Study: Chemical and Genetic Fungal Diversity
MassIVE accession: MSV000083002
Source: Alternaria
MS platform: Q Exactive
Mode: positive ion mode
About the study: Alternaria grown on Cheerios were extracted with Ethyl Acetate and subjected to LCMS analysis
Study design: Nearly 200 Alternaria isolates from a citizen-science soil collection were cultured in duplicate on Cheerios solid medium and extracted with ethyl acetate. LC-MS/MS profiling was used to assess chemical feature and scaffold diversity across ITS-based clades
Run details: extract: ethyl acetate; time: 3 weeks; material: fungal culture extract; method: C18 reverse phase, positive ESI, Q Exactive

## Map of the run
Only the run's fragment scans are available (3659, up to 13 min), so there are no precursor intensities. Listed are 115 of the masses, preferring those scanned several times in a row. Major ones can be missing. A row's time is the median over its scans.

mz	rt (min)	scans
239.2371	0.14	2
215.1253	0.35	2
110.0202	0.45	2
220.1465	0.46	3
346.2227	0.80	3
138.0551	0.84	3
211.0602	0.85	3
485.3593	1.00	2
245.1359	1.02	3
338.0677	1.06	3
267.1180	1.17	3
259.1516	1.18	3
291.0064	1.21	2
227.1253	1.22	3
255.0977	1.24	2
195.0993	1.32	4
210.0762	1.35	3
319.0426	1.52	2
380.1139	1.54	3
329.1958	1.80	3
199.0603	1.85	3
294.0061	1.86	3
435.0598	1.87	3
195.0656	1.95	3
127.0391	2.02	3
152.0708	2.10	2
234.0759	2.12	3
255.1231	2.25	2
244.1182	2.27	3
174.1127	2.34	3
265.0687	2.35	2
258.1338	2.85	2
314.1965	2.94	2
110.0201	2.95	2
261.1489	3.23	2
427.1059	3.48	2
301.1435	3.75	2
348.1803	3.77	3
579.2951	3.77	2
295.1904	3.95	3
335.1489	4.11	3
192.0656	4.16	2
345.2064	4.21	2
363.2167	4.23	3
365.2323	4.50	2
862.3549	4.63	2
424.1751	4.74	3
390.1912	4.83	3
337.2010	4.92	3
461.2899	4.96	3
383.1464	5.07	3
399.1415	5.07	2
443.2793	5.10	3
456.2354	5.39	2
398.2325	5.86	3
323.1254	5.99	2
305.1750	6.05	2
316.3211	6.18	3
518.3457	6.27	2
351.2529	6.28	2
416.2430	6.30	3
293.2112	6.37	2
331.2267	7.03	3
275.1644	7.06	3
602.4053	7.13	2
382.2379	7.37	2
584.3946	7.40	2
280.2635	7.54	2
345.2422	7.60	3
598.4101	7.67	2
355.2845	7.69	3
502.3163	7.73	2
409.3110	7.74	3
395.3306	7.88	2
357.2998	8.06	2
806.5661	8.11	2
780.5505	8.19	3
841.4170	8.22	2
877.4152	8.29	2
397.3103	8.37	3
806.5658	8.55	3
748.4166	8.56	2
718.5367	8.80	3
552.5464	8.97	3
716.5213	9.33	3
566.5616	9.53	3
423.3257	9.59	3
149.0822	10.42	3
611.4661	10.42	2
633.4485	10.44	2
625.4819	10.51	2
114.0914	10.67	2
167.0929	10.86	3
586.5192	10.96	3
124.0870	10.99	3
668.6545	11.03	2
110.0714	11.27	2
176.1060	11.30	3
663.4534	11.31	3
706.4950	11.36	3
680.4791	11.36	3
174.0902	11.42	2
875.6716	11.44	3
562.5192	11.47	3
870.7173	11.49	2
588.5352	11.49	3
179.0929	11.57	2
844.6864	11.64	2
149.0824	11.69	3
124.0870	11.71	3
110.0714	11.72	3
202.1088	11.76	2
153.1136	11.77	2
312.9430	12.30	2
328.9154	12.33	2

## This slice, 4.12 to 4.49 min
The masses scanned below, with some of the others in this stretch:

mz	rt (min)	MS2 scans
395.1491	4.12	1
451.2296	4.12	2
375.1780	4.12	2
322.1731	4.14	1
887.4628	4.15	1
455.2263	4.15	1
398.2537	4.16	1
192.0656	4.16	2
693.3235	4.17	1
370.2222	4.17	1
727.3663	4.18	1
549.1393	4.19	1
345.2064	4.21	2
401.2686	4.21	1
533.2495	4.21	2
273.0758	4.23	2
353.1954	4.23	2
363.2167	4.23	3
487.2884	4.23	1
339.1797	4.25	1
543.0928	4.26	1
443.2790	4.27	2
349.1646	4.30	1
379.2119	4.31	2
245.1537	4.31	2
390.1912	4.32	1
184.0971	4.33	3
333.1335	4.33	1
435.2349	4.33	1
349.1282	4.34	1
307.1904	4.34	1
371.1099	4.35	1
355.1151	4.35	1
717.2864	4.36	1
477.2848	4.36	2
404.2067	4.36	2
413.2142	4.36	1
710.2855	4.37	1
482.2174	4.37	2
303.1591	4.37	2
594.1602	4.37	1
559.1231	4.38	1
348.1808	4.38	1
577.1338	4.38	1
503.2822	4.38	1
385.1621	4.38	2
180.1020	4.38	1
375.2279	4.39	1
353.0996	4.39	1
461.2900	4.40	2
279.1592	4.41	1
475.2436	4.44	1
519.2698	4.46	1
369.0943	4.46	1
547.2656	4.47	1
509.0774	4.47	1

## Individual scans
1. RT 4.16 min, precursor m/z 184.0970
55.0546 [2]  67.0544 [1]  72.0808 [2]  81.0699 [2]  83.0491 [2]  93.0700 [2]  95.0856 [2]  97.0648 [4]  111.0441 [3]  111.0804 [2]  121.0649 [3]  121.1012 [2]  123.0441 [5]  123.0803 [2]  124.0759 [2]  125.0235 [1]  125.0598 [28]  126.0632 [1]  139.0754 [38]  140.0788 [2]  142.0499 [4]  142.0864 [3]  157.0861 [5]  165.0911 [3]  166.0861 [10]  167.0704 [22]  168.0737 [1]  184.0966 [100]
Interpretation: C9H14NO3+; most likely C9H13NO3 as [M+H]+. No structure assigned.
Peaks:
  184.0966: C9H14NO3+ precursor
  167.0704: C9H11O3+ (NH3 lost)
  166.0861: C9H12NO2+ (H2O lost)
  157.0861: C8H13O3+ (HCN lost)
  142.0864: C7H12NO2+ (C2H2O lost)
  142.0499: C6H8NO3+ (C3H6 lost)
  139.0754: C8H11O2+ (CH3NO lost)
  125.0598: C7H9O2+ (C2H5NO lost)
  124.0759: C7H10NO+ (C2H4O2 lost)
  123.0803: C8H11O+ (CH3NO2 lost)
  123.0441: C7H7O2+ (C2H7NO lost)
  121.0649: C8H9O+ (CH5NO2 lost)
  111.0804: C7H11O+ (C2H3NO2 lost)
  111.0441: C6H7O2+ (C3H7NO lost)
  97.0648: C6H9O+ (C3H5NO2 lost)
  95.0856: C7H11+ (C2H3NO3 lost)
  93.0700: C7H9+ (C2H5NO3 lost)
  83.0491: C5H7O+ (C4H7NO2 lost)
  81.0699: C6H9+ (C3H5NO3 lost)
  72.0808: C4H10N+ (C5H4O3 lost)
  55.0546: C4H7+ (C5H7NO3 lost)
Candidates for C9H13NO3 [M+H]+, with the chance of each:
  3-Aipta, CC(=O)C1=C(O)C(C(C)C)NC1=O (0.15)
  other (0.85)

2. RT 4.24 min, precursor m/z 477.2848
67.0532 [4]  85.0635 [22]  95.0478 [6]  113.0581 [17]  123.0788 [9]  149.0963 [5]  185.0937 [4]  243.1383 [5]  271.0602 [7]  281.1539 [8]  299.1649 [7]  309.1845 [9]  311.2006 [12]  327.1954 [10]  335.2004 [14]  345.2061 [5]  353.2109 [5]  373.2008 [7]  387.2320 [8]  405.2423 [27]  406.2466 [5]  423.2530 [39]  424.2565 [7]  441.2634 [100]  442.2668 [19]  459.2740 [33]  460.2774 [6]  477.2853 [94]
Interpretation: Composition C27H41O7+; not identified further.
Peaks:
  477.2853: C27H41O7+ precursor
  459.2740: C27H39O6+ (H2O lost)
  441.2634: C27H37O5+ (2 H2O lost)
  423.2530: C27H35O4+ (3 H2O lost)
  405.2423: C27H33O3+
  387.2320: C27H31O2+
  373.2008: C22H29O5+ (C5H12O2 lost)
  345.2061: C21H29O4+ (C6H12O3 lost)
  327.1954: C21H27O3+ (C6H14O4 lost)
  311.2006: C21H27O2+ (C6H14O5 lost)
  299.1649: C19H23O3+ (C8H18O4 lost)
  243.1383: C16H19O2+
  149.0963: C10H13O+

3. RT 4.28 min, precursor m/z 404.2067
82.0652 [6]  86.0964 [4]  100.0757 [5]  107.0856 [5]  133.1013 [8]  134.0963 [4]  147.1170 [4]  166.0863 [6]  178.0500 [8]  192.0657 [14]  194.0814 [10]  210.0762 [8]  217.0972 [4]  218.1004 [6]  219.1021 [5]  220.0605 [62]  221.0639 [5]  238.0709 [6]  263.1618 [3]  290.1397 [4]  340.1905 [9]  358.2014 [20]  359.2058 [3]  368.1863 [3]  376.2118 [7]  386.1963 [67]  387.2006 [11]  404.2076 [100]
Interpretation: C22H30NO6+; most likely C22H29NO6 as [M+H]+. No structure assigned.
Peaks:
  404.2076: C22H30NO6+ precursor
  386.1963: C22H28NO5+ (H2O lost)
  376.2118: C21H30NO5+ (CO lost)
  368.1863: C22H26NO4+ (2 H2O lost)
  358.2014: C21H28NO4+ (CH2O2 lost)
  340.1905: C21H26NO3+ (CH2O2 + H2O lost)
  290.1397: C16H20NO4+ (C6H10O2 lost)
  238.0709: C11H12NO5+ (C11H18O lost)
  220.0605: C11H10NO4+ (C11H20O2 lost)
  219.1021: C13H15O3+ (C9H15NO3 lost)
  210.0762: C10H12NO4+ (C12H18O2 lost)
  194.0814: C10H12NO3+
  192.0657: C10H10NO3+
  178.0500: C9H8NO3+
  166.0863: C9H12NO2+
  147.1170: C11H15+
  134.0963: C9H12N+
  133.1013: C10H13+
  107.0856: C8H11+
  100.0757: C5H10NO+
  86.0964: C5H12N+
  82.0652: C5H8N+

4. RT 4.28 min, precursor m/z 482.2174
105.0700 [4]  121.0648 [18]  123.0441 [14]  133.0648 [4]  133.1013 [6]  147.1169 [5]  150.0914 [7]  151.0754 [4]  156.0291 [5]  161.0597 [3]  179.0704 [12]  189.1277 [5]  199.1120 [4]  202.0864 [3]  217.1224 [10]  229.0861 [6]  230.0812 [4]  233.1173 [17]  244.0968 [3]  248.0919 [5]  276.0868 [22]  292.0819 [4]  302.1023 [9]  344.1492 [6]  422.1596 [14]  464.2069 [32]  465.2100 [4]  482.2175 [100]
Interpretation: Best ion formula, uncertain: C27H32NO7+.
Peaks:
  482.2175: C27H32NO7+ precursor
  464.2069: C27H30NO6+ (H2O lost)
  422.1596: C24H24NO6+ (C3H8O lost)
  344.1492: C19H22NO5+ (C8H10O2 lost)
  302.1023: C16H16NO5+ (C11H16O2 lost)
  292.0819: C14H14NO6+ (C13H18O lost)
  276.0868: C14H14NO5+
  248.0919: C13H14NO4+
  244.0968: C14H14NO3+
  233.1173: C14H17O3+
  230.0812: C13H12NO3+
  229.0861: C14H13O3+
  217.1224: C14H17O2+
  202.0864: C12H12NO2+
  199.1120: C14H15O+
  189.1277: C13H17O+
  179.0704: C10H11O3+
  161.0597: C10H9O2+
  156.0291: C6H6NO4+
  151.0754: C9H11O2+
  150.0914: C9H12NO+
  147.1169: C11H15+
  133.1013: C10H13+
  133.0648: C9H9O+
  123.0441: C7H7O2+
  121.0648: C8H9O+
  105.0700: C8H9+

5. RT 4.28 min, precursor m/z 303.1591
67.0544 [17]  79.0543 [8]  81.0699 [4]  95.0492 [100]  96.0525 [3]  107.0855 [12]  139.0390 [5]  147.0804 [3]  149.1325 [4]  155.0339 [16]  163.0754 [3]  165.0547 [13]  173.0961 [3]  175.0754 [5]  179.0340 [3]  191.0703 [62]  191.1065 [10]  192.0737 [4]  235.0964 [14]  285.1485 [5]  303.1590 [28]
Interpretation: Composition C18H23O4+; not identified further.
Peaks:
  303.1590: C18H23O4+ precursor
  285.1485: C18H21O3+ (H2O lost)
  235.0964: C13H15O4+ (C5H8 lost)
  191.1065: C12H15O2+ (C6H8O2 lost)
  191.0703: C11H11O3+ (C7H12O lost)
  175.0754: C11H11O2+ (C7H12O2 lost)
  165.0547: C9H9O3+ (C9H14O lost)
  155.0339: C7H7O4+ (C11H16 lost)
  149.1325: C11H17+ (C7H6O4 lost)
  139.0390: C7H7O3+ (C11H16O lost)
  107.0855: C8H11+ (C10H12O4 lost)
  95.0492: C6H7O+
  81.0699: C6H9+
  79.0543: C6H7+
  67.0544: C5H7+

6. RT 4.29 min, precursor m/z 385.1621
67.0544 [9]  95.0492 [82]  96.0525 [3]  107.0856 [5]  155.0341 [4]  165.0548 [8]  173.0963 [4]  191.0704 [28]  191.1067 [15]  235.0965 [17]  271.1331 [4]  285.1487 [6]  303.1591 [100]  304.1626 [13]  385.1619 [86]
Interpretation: C20H26NaO6+; most likely C20H26O6 as [M+Na]+. No structure assigned.
Peaks:
  385.1619: C20H26NaO6+ precursor
  303.1591: C18H23O4+ (C2H3NaO2 lost)
  285.1487: C18H21O3+ (C2H5NaO3 lost)
  271.1331: C17H19O3+ (C3H7NaO3 lost)
  235.0965: C13H15O4+ (C7H11NaO2 lost)
  191.1067: C12H15O2+ (C8H11NaO4 lost)
  191.0704: C11H11O3+ (C9H15NaO3 lost)
  165.0548: C9H9O3+
  155.0341: C7H7O4+
  107.0856: C8H11+
  95.0492: C6H7O+
  67.0544: C5H7+

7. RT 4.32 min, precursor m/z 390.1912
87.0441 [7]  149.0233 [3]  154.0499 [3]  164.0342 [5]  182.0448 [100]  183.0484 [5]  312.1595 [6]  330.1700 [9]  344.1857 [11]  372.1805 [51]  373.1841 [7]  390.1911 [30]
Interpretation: C21H28NO6+; most likely C21H27NO6 as [M+H]+. No structure assigned.
Peaks:
  390.1911: C21H28NO6+ precursor
  372.1805: C21H26NO5+ (H2O lost)
  344.1857: C20H26NO4+ (CH2O2 lost)
  330.1700: C19H24NO4+ (C2H4O2 lost)
  312.1595: C19H22NO3+ (C2H6O3 lost)
  182.0448: C8H8NO4+
  164.0342: C8H6NO3+
  87.0441: C4H7O2+

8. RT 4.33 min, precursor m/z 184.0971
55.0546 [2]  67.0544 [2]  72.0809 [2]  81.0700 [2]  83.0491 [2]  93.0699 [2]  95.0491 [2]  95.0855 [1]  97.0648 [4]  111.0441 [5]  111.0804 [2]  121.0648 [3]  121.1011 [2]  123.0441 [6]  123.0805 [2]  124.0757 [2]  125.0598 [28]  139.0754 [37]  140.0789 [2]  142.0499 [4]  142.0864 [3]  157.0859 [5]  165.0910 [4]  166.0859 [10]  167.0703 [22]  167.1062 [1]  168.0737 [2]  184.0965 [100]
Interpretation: C9H14NO3+; most likely C9H13NO3 as [M+H]+. No structure assigned.
Peaks:
  184.0965: C9H14NO3+ precursor
  167.0703: C9H11O3+ (NH3 lost)
  166.0859: C9H12NO2+ (H2O lost)
  157.0859: C8H13O3+ (HCN lost)
  142.0864: C7H12NO2+ (C2H2O lost)
  142.0499: C6H8NO3+ (C3H6 lost)
  139.0754: C8H11O2+ (CH3NO lost)
  125.0598: C7H9O2+ (C2H5NO lost)
  124.0757: C7H10NO+ (C2H4O2 lost)
  123.0805: C8H11O+ (CH3NO2 lost)
  123.0441: C7H7O2+ (C2H7NO lost)
  121.0648: C8H9O+ (CH5NO2 lost)
  111.0804: C7H11O+ (C2H3NO2 lost)
  111.0441: C6H7O2+ (C3H7NO lost)
  97.0648: C6H9O+ (C3H5NO2 lost)
  95.0491: C6H7O+ (C3H7NO2 lost)
  93.0699: C7H9+ (C2H5NO3 lost)
  83.0491: C5H7O+ (C4H7NO2 lost)
  81.0700: C6H9+ (C3H5NO3 lost)
  72.0809: C4H10N+ (C5H4O3 lost)
  67.0544: C5H7+ (C4H7NO3 lost)
  55.0546: C4H7+ (C5H7NO3 lost)
Candidates for C9H13NO3 [M+H]+, with the chance of each:
  3-Aipta, CC(=O)C1=C(O)C(C(C)C)NC1=O (0.15)
  other (0.85)

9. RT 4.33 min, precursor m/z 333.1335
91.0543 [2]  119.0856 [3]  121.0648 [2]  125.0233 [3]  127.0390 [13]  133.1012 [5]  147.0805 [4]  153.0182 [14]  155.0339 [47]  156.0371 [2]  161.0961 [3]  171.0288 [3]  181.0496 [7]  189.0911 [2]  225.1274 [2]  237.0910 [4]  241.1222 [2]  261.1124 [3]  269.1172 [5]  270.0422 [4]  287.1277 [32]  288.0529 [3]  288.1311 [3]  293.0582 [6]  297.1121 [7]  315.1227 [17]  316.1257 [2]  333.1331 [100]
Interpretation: Composition C18H21O6+; not identified further.
Peaks:
  333.1331: C18H21O6+ precursor
  315.1227: C18H19O5+ (H2O lost)
  297.1121: C18H17O4+ (2 H2O lost)
  287.1277: C17H19O4+ (CH2O2 lost)
  269.1172: C17H17O3+ (CH2O2 + H2O lost)
  261.1124: C15H17O4+ (C3H4O2 lost)
  237.0910: C16H13O2+
  225.1274: C16H17O+ (C2H4O5 lost)
  189.0911: C12H13O2+ (C6H8O4 lost)
  181.0496: C9H9O4+ (C9H12O2 lost)
  171.0288: C7H7O5+ (C11H14O lost)
  161.0961: C11H13O+ (C7H8O5 lost)
  155.0339: C7H7O4+ (C11H14O2 lost)
  153.0182: C7H5O4+ (C11H16O2 lost)
  147.0805: C10H11O+ (C8H10O5 lost)
  133.1012: C10H13+
  127.0390: C6H7O3+
  125.0233: C6H5O3+
  119.0856: C9H11+
  91.0543: C7H7+

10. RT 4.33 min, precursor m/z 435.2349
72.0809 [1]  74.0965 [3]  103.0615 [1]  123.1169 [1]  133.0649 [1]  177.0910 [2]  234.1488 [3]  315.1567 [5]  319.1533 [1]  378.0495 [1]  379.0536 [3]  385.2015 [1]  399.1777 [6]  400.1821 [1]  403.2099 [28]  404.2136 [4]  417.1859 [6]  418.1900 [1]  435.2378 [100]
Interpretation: C22H36NaO7+; most likely C22H36O7 as [M+Na]+. No structure assigned.
Peaks:
  435.2378: C22H36NaO7+ precursor
  403.2099: C21H32NaO6+ (CH4O lost)
  315.1567: C17H24NaO4+ (C5H12O3 lost)
  177.0910: C11H13O2+
  133.0649: C9H9O+
  123.1169: C9H15+

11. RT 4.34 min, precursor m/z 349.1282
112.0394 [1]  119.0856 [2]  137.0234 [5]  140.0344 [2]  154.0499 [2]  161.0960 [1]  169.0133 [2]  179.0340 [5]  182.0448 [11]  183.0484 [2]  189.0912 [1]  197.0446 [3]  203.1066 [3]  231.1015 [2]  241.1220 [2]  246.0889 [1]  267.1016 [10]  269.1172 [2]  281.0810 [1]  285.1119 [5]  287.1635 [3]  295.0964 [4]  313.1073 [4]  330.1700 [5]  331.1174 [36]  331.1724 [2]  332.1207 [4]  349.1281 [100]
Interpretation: Composition C18H21O7+; not identified further. Another ion of the same compound would help confirm this.
Peaks:
  349.1281: C18H21O7+ precursor
  331.1174: C18H19O6+ (H2O lost)
  313.1073: C18H17O5+ (2 H2O lost)
  295.0964: C18H15O4+ (3 H2O lost)
  285.1119: C17H17O4+ (CH2O2 + H2O lost)
  269.1172: C17H17O3+ (CH4O4 lost)
  267.1016: C17H15O3+
  241.1220: C16H17O2+ (C2H4O5 lost)
  231.1015: C14H15O3+ (C4H6O4 lost)
  203.1066: C13H15O2+ (C5H6O5 lost)
  197.0446: C9H9O5+ (C9H12O2 lost)
  179.0340: C9H7O4+ (C9H14O3 lost)
  169.0133: C7H5O5+ (C11H16O2 lost)
  137.0234: C7H5O3+
  119.0856: C9H11+

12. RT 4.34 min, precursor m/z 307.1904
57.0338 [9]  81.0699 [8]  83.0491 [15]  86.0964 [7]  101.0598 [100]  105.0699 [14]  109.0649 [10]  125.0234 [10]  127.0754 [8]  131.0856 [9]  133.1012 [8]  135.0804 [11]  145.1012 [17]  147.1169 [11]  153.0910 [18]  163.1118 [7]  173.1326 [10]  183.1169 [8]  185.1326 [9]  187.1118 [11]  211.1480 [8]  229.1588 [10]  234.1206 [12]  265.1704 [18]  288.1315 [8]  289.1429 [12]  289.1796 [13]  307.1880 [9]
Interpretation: C18H27O4+; most likely C18H26O4 as [M+H]+. No structure assigned.
Peaks:
  307.1880: C18H27O4+ precursor
  289.1796: C18H25O3+ (H2O lost)
  229.1588: C16H21O+ (C2H6O3 lost)
  211.1480: C16H19+
  187.1118: C13H15O+ (C5H12O3 lost)
  185.1326: C14H17+ (C4H10O4 lost)
  173.1326: C13H17+ (C5H10O4 lost)
  163.1118: C11H15O+ (C7H12O3 lost)
  153.0910: C9H13O2+ (C9H14O2 lost)
  147.1169: C11H15+ (C7H12O4 lost)
  145.1012: C11H13+ (C7H14O4 lost)
  135.0804: C9H11O+ (C9H16O3 lost)
  133.1012: C10H13+ (C8H14O4 lost)
  131.0856: C10H11+ (C8H16O4 lost)
  127.0754: C7H11O2+ (C11H16O2 lost)
  125.0234: C6H5O3+ (C12H22O lost)
  109.0649: C7H9O+ (C11H18O3 lost)
  105.0699: C8H9+
  101.0598: C5H9O2+
  83.0491: C5H7O+
  81.0699: C6H9+
  57.0338: C3H5O+

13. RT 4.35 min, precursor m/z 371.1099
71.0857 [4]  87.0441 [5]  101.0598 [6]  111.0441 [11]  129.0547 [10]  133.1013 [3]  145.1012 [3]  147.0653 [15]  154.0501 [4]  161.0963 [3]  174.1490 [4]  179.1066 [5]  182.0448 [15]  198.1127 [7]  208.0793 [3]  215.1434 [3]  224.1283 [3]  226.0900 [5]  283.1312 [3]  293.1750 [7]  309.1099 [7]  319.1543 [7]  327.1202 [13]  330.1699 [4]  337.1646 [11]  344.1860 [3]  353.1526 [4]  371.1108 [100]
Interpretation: C18H20NaO7+; most likely C18H20O7 as [M+Na]+. No structure assigned.
Peaks:
  371.1108: C18H20NaO7+ precursor
  327.1202: C17H20NaO5+ (CO2 lost)
  309.1099: C17H18NaO4+ (CH2O3 lost)
  283.1312: C16H20NaO3+ (C2O4 lost)
  215.1434: C15H19O+ (C3HNaO6 lost)
  179.1066: C11H15O2+ (C7H5NaO5 lost)
  161.0963: C11H13O+
  147.0653: C6H11O4+
  145.1012: C11H13+
  133.1013: C10H13+
  129.0547: C6H9O3+
  111.0441: C6H7O2+
  101.0598: C5H9O2+
  87.0441: C4H7O2+
  71.0857: C5H11+

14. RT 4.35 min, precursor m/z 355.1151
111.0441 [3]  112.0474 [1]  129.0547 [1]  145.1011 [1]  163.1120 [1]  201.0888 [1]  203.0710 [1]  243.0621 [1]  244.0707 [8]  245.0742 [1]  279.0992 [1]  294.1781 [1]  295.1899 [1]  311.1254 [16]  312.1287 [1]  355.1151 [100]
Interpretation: C18H20NaO6+; most likely C18H20O6 as [M+Na]+. No structure assigned.
Peaks:
  355.1151: C18H20NaO6+ precursor
  311.1254: C17H20NaO4+ (CO2 lost)
  279.0992: C16H16NaO3+ (C2H4O3 lost)
  244.0707: C12H13NaO4+•
  243.0621: C12H12NaO4+ (C6H8O2 lost)
  203.0710: C12H11O3+ (C6H9NaO3 lost)
  201.0888: C11H14NaO2+ (C7H6O4 lost)
  163.1120: C11H15O+ (C7H5NaO5 lost)
  129.0547: C6H9O3+
  111.0441: C6H7O2+

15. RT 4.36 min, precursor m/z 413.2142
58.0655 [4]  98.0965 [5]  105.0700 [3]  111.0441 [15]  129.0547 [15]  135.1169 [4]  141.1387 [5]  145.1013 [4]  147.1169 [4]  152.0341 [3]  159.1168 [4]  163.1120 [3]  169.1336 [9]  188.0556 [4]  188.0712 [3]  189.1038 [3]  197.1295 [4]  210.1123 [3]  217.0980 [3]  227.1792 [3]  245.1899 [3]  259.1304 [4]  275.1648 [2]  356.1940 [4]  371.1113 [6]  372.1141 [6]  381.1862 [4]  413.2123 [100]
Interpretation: By mass alone: 169.1336 C9H17N2O+, 163.1120 C11H15O+, 159.1168 C12H15+, 147.1169 C11H15+, 145.1013 C11H13+, 141.1387 C8H17N2+, 135.1169 C10H15+, 129.0547 C6H9O3+, 111.0441 C6H7O2+, 105.0700 C8H9+, 98.0965 C6H12N+, 58.0655 C3H8N+. No confident formula. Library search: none.

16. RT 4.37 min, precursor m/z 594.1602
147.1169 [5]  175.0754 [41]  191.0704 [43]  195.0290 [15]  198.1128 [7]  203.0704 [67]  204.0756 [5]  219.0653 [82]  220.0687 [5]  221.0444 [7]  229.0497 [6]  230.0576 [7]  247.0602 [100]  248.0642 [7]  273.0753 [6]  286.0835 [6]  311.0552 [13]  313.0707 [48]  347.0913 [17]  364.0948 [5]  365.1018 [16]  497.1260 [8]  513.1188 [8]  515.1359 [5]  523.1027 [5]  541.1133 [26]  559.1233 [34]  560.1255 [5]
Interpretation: C30H28NO12+; most likely C30H24O12 as [M+NH4]+. No structure assigned.
Peaks:
  559.1233: C30H23O11+ (H2O + NH3 lost)
  541.1133: C30H21O10+ (2 H2O + NH3 lost)
  523.1027: C30H19O9+
  513.1188: C29H21O9+
  365.1018: C21H17O6+
  347.0913: C21H15O5+
  313.0707: C17H13O6+
  311.0552: C17H11O6+
  273.0753: C15H13O5+
  247.0602: C13H11O5+
  229.0497: C13H9O4+
  221.0444: C11H9O5+
  219.0653: C12H11O4+
  203.0704: C12H11O3+
  198.1128: C10H16NO3+
  195.0290: C9H7O5+
  191.0704: C11H11O3+
  175.0754: C11H11O2+
  147.1169: C11H15+

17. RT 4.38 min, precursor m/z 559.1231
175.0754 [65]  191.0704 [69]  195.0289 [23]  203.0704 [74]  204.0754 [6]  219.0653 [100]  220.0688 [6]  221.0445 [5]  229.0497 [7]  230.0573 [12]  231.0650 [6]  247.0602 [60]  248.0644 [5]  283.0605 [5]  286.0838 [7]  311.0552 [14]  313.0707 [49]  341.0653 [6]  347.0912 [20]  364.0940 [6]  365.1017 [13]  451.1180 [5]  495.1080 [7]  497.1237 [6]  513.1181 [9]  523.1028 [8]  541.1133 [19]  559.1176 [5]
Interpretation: Comes out with scan 16, and together they fit one molecule, C30H24O12, as [M+NH4]+ there and [M+H-H2O]+ here. So this ion is probably C30H23O11+.
Peaks:
  559.1176: C30H23O11+ precursor
  541.1133: C30H21O10+ (H2O lost)
  523.1028: C30H19O9+ (2 H2O lost)
  513.1181: C29H21O9+ (CH2O2 lost)
  497.1237: C29H21O8+ (CH2O3 lost)
  495.1080: C29H19O8+ (CH2O2 + H2O lost)
  451.1180: C28H19O6+ (C2H4O5 lost)
  365.1017: C21H17O6+ (C9H6O5 lost)
  347.0912: C21H15O5+
  341.0653: C18H13O7+
  313.0707: C17H13O6+
  311.0552: C17H11O6+
  283.0605: C16H11O5+
  247.0602: C13H11O5+
  231.0650: C13H11O4+
  230.0573: C13H10O4+•
  229.0497: C13H9O4+
  221.0445: C11H9O5+
  219.0653: C12H11O4+
  203.0704: C12H11O3+
  195.0289: C9H7O5+
  191.0704: C11H11O3+
  175.0754: C11H11O2+

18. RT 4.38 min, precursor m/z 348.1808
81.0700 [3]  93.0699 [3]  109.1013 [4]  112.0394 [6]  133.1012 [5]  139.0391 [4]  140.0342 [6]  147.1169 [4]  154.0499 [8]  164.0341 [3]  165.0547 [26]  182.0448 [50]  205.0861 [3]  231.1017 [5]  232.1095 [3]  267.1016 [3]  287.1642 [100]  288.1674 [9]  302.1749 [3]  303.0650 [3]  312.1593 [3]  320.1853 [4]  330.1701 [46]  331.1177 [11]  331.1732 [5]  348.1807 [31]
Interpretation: C19H26NO5+; most likely C19H25NO5 as [M+H]+. No structure assigned.
Peaks:
  348.1807: C19H26NO5+ precursor
  330.1701: C19H24NO4+ (H2O lost)
  287.1642: C18H23O3+ (CH3NO2 lost)
  231.1017: C14H15O3+ (C5H11NO2 lost)
  182.0448: C8H8NO4+ (C11H18O lost)
  165.0547: C9H9O3+ (C10H17NO2 lost)
  154.0499: C7H8NO3+ (C12H18O2 lost)
  147.1169: C11H15+
  140.0342: C6H6NO3+
  133.1012: C10H13+
  112.0394: C5H6NO2+

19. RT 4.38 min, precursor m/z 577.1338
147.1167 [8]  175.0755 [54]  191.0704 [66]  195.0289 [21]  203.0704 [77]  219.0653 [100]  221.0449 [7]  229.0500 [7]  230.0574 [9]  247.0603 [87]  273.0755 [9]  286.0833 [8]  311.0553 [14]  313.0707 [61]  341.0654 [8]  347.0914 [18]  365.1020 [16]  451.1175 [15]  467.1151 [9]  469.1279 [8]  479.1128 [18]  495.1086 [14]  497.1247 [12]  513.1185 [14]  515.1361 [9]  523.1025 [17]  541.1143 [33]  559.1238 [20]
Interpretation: Appears at about the same time as scan 16, and together they fit one molecule, C30H24O12, as [M+NH4]+ there and [M+H]+ here. That would make the ion C30H25O12+.
Peaks:
  559.1238: C30H23O11+ (H2O lost)
  541.1143: C30H21O10+ (2 H2O lost)
  523.1025: C30H19O9+ (3 H2O lost)
  513.1185: C29H21O9+ (CH2O2 + H2O lost)
  497.1247: C29H21O8+ (CH4O4 lost)
  495.1086: C29H19O8+
  479.1128: C29H19O7+
  469.1279: C28H21O7+ (C2H4O5 lost)
  451.1175: C28H19O6+ (C2H6O6 lost)
  365.1020: C21H17O6+
  347.0914: C21H15O5+
  341.0654: C18H13O7+
  313.0707: C17H13O6+
  311.0553: C17H11O6+
  273.0755: C15H13O5+
  247.0603: C13H11O5+
  229.0500: C13H9O4+
  221.0449: C11H9O5+
  219.0653: C12H11O4+
  203.0704: C12H11O3+
  195.0289: C9H7O5+
  191.0704: C11H11O3+
  175.0755: C11H11O2+
  147.1167: C11H15+

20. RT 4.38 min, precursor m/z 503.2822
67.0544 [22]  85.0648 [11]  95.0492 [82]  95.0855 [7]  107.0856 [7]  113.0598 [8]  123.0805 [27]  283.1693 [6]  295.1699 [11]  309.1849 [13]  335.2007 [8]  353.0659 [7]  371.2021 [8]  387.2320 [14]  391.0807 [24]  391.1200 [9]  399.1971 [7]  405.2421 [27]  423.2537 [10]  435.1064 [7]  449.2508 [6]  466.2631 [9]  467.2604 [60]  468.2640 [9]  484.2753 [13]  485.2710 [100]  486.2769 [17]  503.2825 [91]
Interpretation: Precursor loses H2O to 485.2710, 2 H2O to 467.2604. By mass alone: 123.0805 C8H11O+, 113.0598 C6H9O2+, 107.0856 C8H11+, 95.0855 C7H11+, 95.0492 C6H7O+, 85.0648 C5H9O+, 67.0544 C5H7+. Tentative formulas, best first: C29H43O5S+ 0.42. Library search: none.

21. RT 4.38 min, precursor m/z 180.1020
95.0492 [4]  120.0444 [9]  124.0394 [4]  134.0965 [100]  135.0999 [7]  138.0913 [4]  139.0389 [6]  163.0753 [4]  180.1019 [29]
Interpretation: Composition C10H14NO2+; not identified further. Likely class: Carboxylic acids and derivatives. May be an in-source fragment.
Peaks:
  180.1019: C10H14NO2+ precursor
  163.0753: C10H11O2+ (NH3 lost)
  138.0913: C8H12NO+ (C2H2O lost)
  134.0965: C9H12N+ (CH2O2 lost)
  124.0394: C6H6NO2+ (C4H8 lost)
  120.0444: C7H6NO+ (C3H8O lost)
  95.0492: C6H7O+ (C4H7NO lost)

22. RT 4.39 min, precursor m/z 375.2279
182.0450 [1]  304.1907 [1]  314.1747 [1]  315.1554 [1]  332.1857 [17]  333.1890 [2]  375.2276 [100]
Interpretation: Best ion formula, uncertain: C21H31N2O4+. Another ion of the same compound would help confirm this.
Peaks:
  375.2276: C21H31N2O4+ precursor
  332.1857: C19H26NO4+ (C2H5N lost)
  314.1747: C19H24NO3+ (C2H7NO lost)
  304.1907: C18H26NO3+ (C3H5NO lost)
  182.0450: C8H8NO4+ (C13H23N lost)

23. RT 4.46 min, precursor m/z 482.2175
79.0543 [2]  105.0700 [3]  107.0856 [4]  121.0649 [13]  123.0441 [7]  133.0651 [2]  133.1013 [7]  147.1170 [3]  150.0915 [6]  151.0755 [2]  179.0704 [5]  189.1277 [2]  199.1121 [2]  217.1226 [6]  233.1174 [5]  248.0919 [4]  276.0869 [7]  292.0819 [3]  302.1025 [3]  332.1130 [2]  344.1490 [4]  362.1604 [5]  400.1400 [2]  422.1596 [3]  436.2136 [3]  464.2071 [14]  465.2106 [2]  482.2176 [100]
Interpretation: C27H32NO7+; most likely C27H31NO7 as [M+H]+. No structure assigned.
Peaks:
  482.2176: C27H32NO7+ precursor
  464.2071: C27H30NO6+ (H2O lost)
  436.2136: C26H30NO5+ (CH2O2 lost)
  422.1596: C24H24NO6+ (C3H8O lost)
  400.1400: C21H22NO7+ (C6H10 lost)
  362.1604: C19H24NO6+ (C8H8O lost)
  344.1490: C19H22NO5+ (C8H10O2 lost)
  332.1130: C17H18NO6+ (C10H14O lost)
  302.1025: C16H16NO5+ (C11H16O2 lost)
  292.0819: C14H14NO6+ (C13H18O lost)
  276.0869: C14H14NO5+
  248.0919: C13H14NO4+
  233.1174: C14H17O3+
  217.1226: C14H17O2+
  199.1121: C14H15O+
  189.1277: C13H17O+
  179.0704: C10H11O3+
  151.0755: C9H11O2+
  150.0915: C9H12NO+
  147.1170: C11H15+
  133.1013: C10H13+
  133.0651: C9H9O+
  123.0441: C7H7O2+
  121.0649: C8H9O+
  107.0856: C8H11+
  105.0700: C8H9+
  79.0543: C6H7+

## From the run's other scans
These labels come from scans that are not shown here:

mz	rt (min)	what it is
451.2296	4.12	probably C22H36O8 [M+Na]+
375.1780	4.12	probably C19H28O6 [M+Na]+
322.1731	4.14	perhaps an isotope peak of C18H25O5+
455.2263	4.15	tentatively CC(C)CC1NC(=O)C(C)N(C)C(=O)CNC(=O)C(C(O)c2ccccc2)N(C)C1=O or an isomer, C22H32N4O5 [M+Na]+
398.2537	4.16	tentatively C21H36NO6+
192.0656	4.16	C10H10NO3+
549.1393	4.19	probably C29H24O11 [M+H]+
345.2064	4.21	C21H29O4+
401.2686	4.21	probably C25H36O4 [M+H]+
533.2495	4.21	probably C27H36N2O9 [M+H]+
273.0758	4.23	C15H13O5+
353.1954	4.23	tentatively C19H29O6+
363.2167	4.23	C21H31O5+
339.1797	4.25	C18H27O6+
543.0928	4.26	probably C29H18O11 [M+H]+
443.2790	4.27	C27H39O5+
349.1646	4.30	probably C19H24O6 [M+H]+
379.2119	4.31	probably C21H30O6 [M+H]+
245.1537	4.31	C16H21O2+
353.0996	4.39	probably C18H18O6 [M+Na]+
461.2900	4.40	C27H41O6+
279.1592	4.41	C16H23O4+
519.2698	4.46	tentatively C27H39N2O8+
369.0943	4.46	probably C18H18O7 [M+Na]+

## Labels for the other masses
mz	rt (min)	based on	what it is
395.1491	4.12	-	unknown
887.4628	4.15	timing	probably [2M+Na]+ of the molecule that gives 455.2263 (C22H32N4O5)
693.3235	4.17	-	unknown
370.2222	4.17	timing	probably [M+NH4]+ of the molecule that gives 375.1780 (C19H28O6)
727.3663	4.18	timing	probably [2M+Na]+ of the molecule that gives 375.1780 (C19H28O6)
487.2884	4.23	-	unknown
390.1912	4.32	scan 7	probably C21H27NO6 [M+H]+
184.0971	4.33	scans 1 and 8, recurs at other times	probably C9H13NO3 [M+H]+ (perhaps background, or a peak's tail)
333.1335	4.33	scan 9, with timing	probably [M+H]+ of the molecule that gives 355.1151 (C18H20O6)
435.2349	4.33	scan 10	probably C22H36O7 [M+Na]+
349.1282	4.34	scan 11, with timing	probably [M+H]+ of the molecule that gives 371.1099 (C18H20O7)
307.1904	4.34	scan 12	probably C18H26O4 [M+H]+
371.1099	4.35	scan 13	probably C18H20O7 [M+Na]+
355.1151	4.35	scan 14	probably C18H20O6 [M+Na]+
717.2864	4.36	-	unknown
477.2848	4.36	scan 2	C27H41O7+
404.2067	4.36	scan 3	probably C22H29NO6 [M+H]+
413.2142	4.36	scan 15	unknown
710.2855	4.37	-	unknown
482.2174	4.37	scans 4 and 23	probably C27H31NO7 [M+H]+
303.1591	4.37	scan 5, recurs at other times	C18H23O4+ (perhaps background, or a peak's tail)
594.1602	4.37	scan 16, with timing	probably [M+NH4]+ of the molecule that gives 577.1338 (C30H24O12)
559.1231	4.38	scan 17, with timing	probably [M+H-H2O]+ of the molecule that gives 577.1338 (C30H24O12)
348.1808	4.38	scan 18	probably C19H25NO5 [M+H]+
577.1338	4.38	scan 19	probably C30H24O12 [M+H]+
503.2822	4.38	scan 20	unknown
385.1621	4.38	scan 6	probably C20H26O6 [M+Na]+
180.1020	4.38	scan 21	C10H14NO2+
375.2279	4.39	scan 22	tentatively C21H31N2O4+
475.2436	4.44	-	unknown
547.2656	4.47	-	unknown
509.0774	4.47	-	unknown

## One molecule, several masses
- At 4.12 min, 3 masses probably come from one molecule, C19H28O6: 375.1780 [M+Na]+, 370.2222 [M+NH4]+ and 727.3663 [2M+Na]+.
- At 4.15 min, 2 masses probably come from one molecule, tentatively CC(C)CC1NC(=O)C(C)N(C)C(=O)CNC(=O)C(C(O)c2ccccc2)N(C)C1=O or an isomer (C22H32N4O5): 455.2263 [M+Na]+ and 887.4628 [2M+Na]+.
- At 4.35 min, 2 masses probably come from one molecule, C18H20O7: 371.1099 [M+Na]+ and 349.1282 [M+H]+.
- At 4.35 min, 2 masses probably come from one molecule, C18H20O6: 355.1151 [M+Na]+ and 333.1335 [M+H]+.
- At 4.38 min, 3 masses probably come from one molecule, C30H24O12: 577.1338 [M+H]+, 594.1602 [M+NH4]+ and 559.1231 [M+H-H2O]+.